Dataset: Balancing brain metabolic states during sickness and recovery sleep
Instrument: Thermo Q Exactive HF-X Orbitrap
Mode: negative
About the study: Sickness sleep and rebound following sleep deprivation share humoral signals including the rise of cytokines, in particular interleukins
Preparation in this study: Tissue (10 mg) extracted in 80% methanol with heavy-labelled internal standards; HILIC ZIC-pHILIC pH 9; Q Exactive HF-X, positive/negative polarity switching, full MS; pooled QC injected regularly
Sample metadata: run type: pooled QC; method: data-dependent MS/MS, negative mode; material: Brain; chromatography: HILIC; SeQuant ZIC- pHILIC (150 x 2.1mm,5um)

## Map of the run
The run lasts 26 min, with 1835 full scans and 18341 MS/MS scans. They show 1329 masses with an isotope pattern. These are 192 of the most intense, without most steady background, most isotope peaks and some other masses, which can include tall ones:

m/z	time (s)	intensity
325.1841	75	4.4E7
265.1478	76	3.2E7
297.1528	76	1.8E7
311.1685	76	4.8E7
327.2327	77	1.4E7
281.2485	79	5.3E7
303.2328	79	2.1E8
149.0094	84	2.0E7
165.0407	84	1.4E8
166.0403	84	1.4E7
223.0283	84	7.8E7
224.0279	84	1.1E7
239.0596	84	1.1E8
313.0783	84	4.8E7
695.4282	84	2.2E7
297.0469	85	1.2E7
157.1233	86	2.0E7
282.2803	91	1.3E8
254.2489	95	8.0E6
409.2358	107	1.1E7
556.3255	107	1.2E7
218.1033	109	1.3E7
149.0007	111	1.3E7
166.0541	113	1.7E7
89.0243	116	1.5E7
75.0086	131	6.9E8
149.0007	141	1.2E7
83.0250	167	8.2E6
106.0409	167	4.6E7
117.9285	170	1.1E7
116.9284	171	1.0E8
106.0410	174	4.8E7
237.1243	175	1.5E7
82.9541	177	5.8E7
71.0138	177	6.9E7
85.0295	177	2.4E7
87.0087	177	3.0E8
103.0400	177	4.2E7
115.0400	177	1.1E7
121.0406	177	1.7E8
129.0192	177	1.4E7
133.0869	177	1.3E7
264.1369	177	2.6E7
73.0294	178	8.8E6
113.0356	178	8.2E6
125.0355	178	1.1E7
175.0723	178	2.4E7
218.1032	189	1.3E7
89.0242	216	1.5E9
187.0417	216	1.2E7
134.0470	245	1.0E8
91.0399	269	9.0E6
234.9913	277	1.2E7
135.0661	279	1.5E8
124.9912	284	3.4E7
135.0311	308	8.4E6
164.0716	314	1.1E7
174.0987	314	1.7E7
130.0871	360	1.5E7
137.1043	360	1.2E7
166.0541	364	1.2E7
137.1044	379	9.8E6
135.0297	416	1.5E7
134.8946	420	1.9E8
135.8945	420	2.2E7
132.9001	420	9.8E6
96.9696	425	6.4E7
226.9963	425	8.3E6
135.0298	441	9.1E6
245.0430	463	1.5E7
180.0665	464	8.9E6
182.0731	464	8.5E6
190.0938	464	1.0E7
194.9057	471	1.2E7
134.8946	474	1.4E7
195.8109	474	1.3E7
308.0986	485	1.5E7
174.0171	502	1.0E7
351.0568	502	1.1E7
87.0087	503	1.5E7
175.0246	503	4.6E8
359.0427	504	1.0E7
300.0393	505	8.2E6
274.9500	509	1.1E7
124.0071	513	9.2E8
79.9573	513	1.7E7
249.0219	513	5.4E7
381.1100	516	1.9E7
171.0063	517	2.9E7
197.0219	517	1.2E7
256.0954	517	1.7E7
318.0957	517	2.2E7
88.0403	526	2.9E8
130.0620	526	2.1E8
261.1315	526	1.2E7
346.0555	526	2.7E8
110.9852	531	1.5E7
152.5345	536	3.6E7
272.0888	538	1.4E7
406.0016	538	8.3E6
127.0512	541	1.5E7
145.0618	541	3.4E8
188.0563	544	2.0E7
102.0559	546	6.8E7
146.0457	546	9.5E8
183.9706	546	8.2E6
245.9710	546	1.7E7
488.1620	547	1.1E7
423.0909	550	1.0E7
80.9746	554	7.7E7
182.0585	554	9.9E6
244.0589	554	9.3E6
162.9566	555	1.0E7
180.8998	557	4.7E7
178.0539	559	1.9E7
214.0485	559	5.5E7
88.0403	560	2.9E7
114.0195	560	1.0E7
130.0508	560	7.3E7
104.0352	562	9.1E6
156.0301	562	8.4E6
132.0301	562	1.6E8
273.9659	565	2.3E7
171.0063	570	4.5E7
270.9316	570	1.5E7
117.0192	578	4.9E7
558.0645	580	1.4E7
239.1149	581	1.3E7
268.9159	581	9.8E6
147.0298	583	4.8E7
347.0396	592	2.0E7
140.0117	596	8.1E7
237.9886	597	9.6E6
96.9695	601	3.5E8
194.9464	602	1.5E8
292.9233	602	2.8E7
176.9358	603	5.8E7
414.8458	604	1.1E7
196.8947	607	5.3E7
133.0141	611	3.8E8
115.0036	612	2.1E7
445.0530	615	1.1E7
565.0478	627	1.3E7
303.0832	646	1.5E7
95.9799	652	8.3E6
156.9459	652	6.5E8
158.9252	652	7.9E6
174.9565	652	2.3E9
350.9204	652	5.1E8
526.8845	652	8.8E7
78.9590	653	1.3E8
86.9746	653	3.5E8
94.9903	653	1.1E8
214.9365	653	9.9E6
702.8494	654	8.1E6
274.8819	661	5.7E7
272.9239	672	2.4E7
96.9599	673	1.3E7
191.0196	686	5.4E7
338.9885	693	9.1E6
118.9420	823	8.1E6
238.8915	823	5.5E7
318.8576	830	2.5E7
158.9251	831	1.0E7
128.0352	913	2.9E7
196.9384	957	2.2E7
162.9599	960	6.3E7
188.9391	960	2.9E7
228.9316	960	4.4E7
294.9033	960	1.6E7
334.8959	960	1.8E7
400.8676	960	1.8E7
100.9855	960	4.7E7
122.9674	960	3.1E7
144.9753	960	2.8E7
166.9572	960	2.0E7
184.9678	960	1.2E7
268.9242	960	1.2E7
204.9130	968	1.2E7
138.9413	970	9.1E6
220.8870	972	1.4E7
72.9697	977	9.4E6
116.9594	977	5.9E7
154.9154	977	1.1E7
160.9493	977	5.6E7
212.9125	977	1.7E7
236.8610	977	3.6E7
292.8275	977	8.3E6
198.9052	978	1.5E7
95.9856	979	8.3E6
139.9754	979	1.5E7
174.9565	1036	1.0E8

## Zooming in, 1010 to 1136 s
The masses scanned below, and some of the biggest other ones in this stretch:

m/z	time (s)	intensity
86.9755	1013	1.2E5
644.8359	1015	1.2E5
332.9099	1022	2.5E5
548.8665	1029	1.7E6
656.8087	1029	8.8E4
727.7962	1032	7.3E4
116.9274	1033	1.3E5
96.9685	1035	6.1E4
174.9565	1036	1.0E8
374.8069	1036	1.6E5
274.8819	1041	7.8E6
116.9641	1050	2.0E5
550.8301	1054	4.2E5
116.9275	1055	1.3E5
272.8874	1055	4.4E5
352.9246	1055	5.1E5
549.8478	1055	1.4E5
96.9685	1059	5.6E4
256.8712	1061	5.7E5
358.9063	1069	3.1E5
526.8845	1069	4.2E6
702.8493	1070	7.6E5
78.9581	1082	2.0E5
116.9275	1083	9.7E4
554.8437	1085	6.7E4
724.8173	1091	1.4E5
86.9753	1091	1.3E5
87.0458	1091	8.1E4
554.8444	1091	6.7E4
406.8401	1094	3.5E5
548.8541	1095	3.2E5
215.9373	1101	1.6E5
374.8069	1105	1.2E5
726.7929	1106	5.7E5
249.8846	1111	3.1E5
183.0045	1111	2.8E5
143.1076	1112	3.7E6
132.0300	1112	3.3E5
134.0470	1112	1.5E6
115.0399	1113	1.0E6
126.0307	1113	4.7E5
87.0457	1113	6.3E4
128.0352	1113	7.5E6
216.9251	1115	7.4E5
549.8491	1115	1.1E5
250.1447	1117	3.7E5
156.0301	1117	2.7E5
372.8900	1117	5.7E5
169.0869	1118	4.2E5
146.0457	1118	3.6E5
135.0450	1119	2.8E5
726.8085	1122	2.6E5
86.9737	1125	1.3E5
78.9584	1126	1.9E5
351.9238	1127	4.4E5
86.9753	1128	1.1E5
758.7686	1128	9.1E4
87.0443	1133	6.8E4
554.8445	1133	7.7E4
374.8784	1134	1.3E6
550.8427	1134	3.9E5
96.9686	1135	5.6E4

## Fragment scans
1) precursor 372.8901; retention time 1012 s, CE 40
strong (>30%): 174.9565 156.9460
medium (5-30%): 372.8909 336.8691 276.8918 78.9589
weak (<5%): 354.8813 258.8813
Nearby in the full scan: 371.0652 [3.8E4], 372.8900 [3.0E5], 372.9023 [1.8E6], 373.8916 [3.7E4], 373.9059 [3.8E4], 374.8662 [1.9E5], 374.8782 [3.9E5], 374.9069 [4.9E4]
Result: Reads as inorganic or metal-containing ion. Confidence 0.80. The spectrum may be mixed.

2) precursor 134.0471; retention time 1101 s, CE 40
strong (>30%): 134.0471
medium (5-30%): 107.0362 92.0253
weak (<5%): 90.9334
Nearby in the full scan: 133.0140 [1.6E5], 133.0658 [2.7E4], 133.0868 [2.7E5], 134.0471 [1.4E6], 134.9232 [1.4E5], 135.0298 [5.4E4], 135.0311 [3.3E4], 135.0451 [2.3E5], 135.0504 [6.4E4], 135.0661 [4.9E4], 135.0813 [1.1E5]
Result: The ion is C5H4N5-. Confidence 1.00.
Peaks:
- 92.0253 C4H2N3-
- 107.0362 C4H3N4-
- 134.0471 precursor

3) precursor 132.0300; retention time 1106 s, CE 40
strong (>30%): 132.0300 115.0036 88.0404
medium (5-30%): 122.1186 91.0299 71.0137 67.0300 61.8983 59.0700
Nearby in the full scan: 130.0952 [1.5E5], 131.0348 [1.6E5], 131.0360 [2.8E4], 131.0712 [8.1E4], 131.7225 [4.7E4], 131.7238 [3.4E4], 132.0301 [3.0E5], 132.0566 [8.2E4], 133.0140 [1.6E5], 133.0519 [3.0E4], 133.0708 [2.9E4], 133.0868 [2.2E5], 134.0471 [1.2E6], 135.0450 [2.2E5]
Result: The ion is C4H6NO4-. Confidence 1.00.
Peaks:
- 71.0137 C3H3O2-
- 88.0404 C3H6NO2-
- 115.0036 C4H3O4-
- 132.0300 precursor

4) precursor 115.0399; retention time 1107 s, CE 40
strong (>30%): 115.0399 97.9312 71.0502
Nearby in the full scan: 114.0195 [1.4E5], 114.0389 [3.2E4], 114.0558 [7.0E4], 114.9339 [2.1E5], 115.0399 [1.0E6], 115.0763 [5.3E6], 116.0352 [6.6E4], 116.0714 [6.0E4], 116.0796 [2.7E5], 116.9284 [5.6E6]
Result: Ion C5H7O3-, likely [M-H]- of C5H8O3; structure open. This scan alone may not settle the call. Confidence 0.91. The spectrum may be mixed.
Peaks:
- 71.0502 C4H7O-
- 115.0399 precursor

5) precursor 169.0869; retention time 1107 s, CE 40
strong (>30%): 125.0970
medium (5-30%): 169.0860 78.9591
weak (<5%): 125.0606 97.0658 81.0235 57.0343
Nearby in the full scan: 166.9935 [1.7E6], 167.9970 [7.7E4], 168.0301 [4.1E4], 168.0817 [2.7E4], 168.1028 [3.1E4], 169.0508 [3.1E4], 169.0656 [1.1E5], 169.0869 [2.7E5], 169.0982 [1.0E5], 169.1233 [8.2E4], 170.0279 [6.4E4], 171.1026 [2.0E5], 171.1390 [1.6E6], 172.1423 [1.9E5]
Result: Ion C9H13O3-, likely [M-H]- of C9H14O3; structure open. Confidence 0.93.
Peaks:
- 125.0970 C8H13O-
- 169.0860 precursor

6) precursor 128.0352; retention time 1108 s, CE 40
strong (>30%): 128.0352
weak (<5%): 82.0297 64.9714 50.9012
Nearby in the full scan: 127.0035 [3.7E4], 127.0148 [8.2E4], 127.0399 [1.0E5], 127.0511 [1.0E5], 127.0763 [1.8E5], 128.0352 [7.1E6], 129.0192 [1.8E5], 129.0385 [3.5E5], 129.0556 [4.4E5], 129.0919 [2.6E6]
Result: The ion is C5H6NO3-. Confidence 1.00.
Peaks:
- 82.0297 C4H4NO-
- 128.0352 precursor

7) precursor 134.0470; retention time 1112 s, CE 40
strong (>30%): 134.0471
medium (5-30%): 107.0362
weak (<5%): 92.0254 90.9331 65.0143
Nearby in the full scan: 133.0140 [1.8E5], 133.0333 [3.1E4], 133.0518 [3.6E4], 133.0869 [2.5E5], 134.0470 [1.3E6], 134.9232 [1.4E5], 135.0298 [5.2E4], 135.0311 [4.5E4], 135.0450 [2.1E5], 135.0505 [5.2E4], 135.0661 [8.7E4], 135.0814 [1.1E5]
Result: The ion is C5H4N5-. Confidence 1.00.
Peaks:
- 92.0254 C4H2N3-
- 107.0362 C4H3N4-
- 134.0471 precursor

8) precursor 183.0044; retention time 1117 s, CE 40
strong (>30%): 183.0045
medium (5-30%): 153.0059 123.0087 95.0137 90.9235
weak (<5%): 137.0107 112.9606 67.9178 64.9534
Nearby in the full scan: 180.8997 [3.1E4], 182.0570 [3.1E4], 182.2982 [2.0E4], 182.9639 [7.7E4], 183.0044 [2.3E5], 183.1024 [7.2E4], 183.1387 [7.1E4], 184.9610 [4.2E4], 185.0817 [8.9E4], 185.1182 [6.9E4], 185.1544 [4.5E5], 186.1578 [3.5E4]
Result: Ion C6H3N2O5-, likely [M-H]- of C6H4N2O5; structure open.

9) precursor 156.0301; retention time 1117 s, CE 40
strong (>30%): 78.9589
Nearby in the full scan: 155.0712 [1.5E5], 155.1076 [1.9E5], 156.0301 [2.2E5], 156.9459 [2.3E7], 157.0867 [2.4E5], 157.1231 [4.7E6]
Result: Ion formula probably C6H6NO4-. Another ion of the same compound would help confirm this. Much of the strong signal is not assigned to this ion.

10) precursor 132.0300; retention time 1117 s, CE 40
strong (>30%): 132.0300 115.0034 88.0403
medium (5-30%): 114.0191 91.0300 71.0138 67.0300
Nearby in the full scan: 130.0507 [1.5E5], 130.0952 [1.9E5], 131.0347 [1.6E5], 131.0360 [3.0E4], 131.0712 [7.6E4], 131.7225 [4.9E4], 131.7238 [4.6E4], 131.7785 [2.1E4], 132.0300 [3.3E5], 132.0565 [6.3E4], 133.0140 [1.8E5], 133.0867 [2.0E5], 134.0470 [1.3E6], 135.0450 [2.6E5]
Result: The ion is C4H6NO4-. Confidence 1.00. Class: Carboxylic acids and derivatives.
Peaks:
- 71.0138 C3H3O2-
- 88.0403 C3H6NO2-
- 114.0191 C4H4NO3-
- 115.0034 C4H3O4-
- 132.0300 precursor

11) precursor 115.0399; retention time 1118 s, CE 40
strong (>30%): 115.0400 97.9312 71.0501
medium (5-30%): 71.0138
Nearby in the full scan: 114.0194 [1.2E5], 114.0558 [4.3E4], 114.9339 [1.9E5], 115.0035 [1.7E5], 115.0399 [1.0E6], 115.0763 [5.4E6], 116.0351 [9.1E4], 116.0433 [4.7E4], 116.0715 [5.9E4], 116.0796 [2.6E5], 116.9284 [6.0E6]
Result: Ion C5H7O3-, likely [M-H]- of C5H8O3; structure open. Confidence 0.98.
Candidates for C5H8O3 [M-H]-, with the chance of each:
- Levulinic acid, CC(=O)CCC(=O)O (21%)
- 3-Oxopentanoic acid, CCC(=O)CC(=O)O (6%)
- 5-oxopentanoate, O=CCCCC(=O)O (5%)
- none of these (68%)
Peaks:
- 71.0138 C3H3O2-
- 71.0501 C4H7O-
- 115.0400 precursor

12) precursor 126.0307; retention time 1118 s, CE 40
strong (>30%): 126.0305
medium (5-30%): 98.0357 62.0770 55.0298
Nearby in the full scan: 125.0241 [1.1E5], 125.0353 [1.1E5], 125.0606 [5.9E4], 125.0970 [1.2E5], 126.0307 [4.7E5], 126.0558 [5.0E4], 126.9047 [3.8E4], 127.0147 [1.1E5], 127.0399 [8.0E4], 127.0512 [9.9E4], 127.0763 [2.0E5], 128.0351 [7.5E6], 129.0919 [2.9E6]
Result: Ion C4H4N3O2-, likely [M-H]- of C4H5N3O2; structure open. Confidence 0.98.
Candidates for C4H5N3O2 [M-H]-, with the chance of each:
- 6-Azathymine, Cc1n[nH]c(=O)[nH]c1=O (32%)
- 5-(methylamino)-1,3,4-oxadiazole-2-carbaldehyde, CNc1nnc(C=O)o1 (3%)
- none of these (65%)
Peaks:
- 55.0298 C2H3N2-
- 98.0357 C3H4N3O-
- 126.0305 precursor

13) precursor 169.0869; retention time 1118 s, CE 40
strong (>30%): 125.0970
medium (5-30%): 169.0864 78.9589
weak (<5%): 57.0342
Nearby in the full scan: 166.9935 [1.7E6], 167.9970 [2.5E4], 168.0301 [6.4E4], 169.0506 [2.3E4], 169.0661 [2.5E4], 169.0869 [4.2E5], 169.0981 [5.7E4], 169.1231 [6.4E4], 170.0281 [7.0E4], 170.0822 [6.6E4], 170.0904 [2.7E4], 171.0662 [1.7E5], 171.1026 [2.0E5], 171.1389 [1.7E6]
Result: Ion C9H13O3-, likely [M-H]- of C9H14O3; structure open. Confidence 0.93.
Peaks:
- 125.0970 C8H13O-
- 169.0864 precursor

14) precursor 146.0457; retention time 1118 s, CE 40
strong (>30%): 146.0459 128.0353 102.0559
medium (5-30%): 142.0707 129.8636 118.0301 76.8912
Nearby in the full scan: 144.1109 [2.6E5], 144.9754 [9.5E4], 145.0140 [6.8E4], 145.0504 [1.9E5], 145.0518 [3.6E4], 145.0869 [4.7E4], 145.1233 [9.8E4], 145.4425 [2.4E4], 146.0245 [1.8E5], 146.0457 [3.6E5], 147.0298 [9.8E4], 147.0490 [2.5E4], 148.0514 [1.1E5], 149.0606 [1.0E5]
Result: The ion is C5H8NO4-. Confidence 1.00. Class: Carboxylic acids and derivatives.
Peaks:
- 102.0559 C4H8NO2-
- 128.0353 C5H6NO3-
- 146.0459 precursor

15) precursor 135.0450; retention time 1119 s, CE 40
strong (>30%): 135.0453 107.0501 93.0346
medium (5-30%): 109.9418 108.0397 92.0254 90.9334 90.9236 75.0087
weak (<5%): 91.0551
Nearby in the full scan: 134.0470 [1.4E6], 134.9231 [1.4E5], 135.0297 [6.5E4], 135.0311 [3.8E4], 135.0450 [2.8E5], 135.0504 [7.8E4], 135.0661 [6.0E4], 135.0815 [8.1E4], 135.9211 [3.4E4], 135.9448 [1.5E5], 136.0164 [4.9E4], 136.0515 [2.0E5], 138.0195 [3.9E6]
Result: Ion C8H7O2-, likely [M-H]- of C8H8O2; structure open. The spectrum may be mixed.

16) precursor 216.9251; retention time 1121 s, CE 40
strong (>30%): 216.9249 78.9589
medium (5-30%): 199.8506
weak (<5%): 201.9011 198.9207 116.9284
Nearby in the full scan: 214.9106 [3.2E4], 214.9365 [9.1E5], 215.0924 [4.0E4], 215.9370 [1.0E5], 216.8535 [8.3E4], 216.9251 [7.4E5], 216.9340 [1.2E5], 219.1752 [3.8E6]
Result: Reads as inorganic or metal-containing ion. Confidence 0.80.

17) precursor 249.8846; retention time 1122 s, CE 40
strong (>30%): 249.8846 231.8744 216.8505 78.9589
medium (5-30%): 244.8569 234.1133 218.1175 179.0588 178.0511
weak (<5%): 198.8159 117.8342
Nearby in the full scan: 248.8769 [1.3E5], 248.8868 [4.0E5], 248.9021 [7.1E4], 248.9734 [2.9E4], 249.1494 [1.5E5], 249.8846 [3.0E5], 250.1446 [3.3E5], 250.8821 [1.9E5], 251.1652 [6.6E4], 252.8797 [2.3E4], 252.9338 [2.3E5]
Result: Reads as inorganic or metal-containing ion. Confidence 0.80. The spectrum may be mixed.

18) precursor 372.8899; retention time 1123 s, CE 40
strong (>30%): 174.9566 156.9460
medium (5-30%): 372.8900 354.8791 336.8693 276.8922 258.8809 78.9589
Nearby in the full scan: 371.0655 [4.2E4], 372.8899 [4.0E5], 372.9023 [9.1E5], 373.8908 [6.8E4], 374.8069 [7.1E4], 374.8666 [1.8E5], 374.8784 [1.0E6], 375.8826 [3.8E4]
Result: Reads as inorganic or metal-containing ion. Confidence 0.80. The spectrum may be mixed.

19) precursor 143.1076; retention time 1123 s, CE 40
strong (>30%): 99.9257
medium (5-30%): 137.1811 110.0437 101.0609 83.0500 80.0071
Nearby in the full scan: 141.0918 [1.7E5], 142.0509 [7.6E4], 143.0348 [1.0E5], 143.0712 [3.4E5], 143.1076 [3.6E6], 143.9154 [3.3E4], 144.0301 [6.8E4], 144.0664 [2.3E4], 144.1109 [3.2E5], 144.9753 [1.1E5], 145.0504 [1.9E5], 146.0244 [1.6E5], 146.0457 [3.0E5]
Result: Ion C8H15O2-, likely [M-H]- of C8H16O2; structure open. Much of the strong signal is not assigned to this ion.

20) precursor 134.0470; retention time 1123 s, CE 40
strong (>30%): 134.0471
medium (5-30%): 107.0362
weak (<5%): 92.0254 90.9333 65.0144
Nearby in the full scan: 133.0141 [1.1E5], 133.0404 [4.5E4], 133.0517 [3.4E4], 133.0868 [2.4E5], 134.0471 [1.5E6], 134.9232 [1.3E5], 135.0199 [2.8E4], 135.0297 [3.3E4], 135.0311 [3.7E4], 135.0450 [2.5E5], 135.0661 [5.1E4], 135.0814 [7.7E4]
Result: The ion is C5H4N5-. Confidence 1.00.
Peaks:
- 65.0144 C3HN2-
- 92.0254 C4H2N3-
- 107.0362 C4H3N4-
- 134.0471 precursor

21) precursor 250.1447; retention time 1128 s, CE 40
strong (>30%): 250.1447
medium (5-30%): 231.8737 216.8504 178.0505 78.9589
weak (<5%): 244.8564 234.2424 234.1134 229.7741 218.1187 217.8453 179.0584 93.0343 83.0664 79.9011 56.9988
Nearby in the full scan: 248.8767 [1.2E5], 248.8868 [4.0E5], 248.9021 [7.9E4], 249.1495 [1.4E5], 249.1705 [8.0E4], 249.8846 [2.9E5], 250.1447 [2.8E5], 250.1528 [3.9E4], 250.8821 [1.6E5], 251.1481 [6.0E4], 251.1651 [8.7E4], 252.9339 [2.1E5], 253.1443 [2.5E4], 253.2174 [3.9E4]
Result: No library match. No formula scored well. Fragments with one fitting formula: 93.0343 C6H5O-. The spectrum may be mixed.

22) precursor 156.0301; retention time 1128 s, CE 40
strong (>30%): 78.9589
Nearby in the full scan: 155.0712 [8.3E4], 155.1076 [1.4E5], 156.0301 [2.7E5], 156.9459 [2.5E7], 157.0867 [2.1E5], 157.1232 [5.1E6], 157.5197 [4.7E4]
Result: Ion formula probably C6H6NO4-. Another ion of the same compound would help confirm this. Much of the strong signal is not assigned to this ion.

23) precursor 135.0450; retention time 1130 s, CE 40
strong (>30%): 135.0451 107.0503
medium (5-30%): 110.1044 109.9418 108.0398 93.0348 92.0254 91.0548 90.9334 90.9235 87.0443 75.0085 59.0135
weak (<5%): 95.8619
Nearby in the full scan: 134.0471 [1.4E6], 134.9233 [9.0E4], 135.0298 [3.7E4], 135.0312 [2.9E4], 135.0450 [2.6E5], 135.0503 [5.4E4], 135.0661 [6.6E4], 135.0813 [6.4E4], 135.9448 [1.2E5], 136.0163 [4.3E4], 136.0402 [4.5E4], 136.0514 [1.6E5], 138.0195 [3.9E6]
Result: Ion C8H7O2-, likely [M-H]- of C8H8O2; structure open. The spectrum may be mixed.

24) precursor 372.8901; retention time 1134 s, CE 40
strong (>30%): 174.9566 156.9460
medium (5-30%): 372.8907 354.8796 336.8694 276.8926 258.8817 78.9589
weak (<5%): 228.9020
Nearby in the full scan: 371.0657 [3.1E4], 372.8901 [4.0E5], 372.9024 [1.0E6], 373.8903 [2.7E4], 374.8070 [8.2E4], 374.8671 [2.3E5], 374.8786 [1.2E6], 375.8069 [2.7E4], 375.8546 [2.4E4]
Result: Reads as inorganic or metal-containing ion. Confidence 0.80. The spectrum may be mixed.

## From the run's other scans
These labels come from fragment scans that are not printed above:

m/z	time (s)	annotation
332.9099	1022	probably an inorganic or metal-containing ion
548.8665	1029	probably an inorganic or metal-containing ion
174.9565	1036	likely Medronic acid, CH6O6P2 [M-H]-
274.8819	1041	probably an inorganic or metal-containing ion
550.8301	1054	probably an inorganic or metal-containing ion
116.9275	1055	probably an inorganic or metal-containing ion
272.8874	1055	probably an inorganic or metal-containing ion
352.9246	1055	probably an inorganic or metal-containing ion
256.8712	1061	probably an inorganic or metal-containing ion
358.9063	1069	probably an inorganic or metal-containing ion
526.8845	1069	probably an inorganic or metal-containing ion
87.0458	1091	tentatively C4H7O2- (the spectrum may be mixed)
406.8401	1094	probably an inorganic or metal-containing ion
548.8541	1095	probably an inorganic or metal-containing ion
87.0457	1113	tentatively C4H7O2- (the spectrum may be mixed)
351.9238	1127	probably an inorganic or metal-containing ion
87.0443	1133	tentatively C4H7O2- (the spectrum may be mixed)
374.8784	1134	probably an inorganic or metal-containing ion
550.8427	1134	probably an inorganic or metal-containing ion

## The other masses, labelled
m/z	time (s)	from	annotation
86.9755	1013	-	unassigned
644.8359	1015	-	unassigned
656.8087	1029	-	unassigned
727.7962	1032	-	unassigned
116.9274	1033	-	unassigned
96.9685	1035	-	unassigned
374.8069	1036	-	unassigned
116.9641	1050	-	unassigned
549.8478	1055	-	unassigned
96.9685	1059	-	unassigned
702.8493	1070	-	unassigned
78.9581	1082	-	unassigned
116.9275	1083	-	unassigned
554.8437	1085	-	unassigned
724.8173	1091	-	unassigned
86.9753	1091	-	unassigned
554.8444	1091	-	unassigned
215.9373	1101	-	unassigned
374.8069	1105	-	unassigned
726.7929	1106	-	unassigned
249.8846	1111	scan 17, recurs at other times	probably an inorganic or metal-containing ion (perhaps background, or a peak's tail)
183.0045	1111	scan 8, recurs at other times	probably C6H4N2O5 [M-H]- (perhaps background, or a peak's tail)
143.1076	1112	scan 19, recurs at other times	probably C8H16O2 [M-H]- (the spectrum may be mixed) (perhaps background, or a peak's tail)
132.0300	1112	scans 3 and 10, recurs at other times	C4H6NO4- (perhaps background, or a peak's tail)
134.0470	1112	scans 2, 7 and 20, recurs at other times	C5H4N5- (perhaps background, or a peak's tail)
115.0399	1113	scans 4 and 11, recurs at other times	probably C5H8O3 [M-H]- (the spectrum may be mixed) (perhaps background, or a peak's tail)
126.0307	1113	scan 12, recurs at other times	probably C4H5N3O2 [M-H]- (perhaps background, or a peak's tail)
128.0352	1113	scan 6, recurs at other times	C5H6NO3- (perhaps background, or a peak's tail)
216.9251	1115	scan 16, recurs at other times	probably an inorganic or metal-containing ion (perhaps background, or a peak's tail)
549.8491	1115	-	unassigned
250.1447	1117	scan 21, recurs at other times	unassigned (perhaps background, or a peak's tail)
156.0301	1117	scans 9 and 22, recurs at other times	tentatively C6H6NO4- (the spectrum may be mixed) (perhaps background, or a peak's tail)
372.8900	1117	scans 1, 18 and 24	probably an inorganic or metal-containing ion
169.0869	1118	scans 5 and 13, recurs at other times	probably C9H14O3 [M-H]- (perhaps background, or a peak's tail)
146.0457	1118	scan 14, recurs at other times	C5H8NO4- (perhaps background, or a peak's tail)
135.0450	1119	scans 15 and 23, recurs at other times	probably C8H8O2 [M-H]- (the spectrum may be mixed) (perhaps background, or a peak's tail)
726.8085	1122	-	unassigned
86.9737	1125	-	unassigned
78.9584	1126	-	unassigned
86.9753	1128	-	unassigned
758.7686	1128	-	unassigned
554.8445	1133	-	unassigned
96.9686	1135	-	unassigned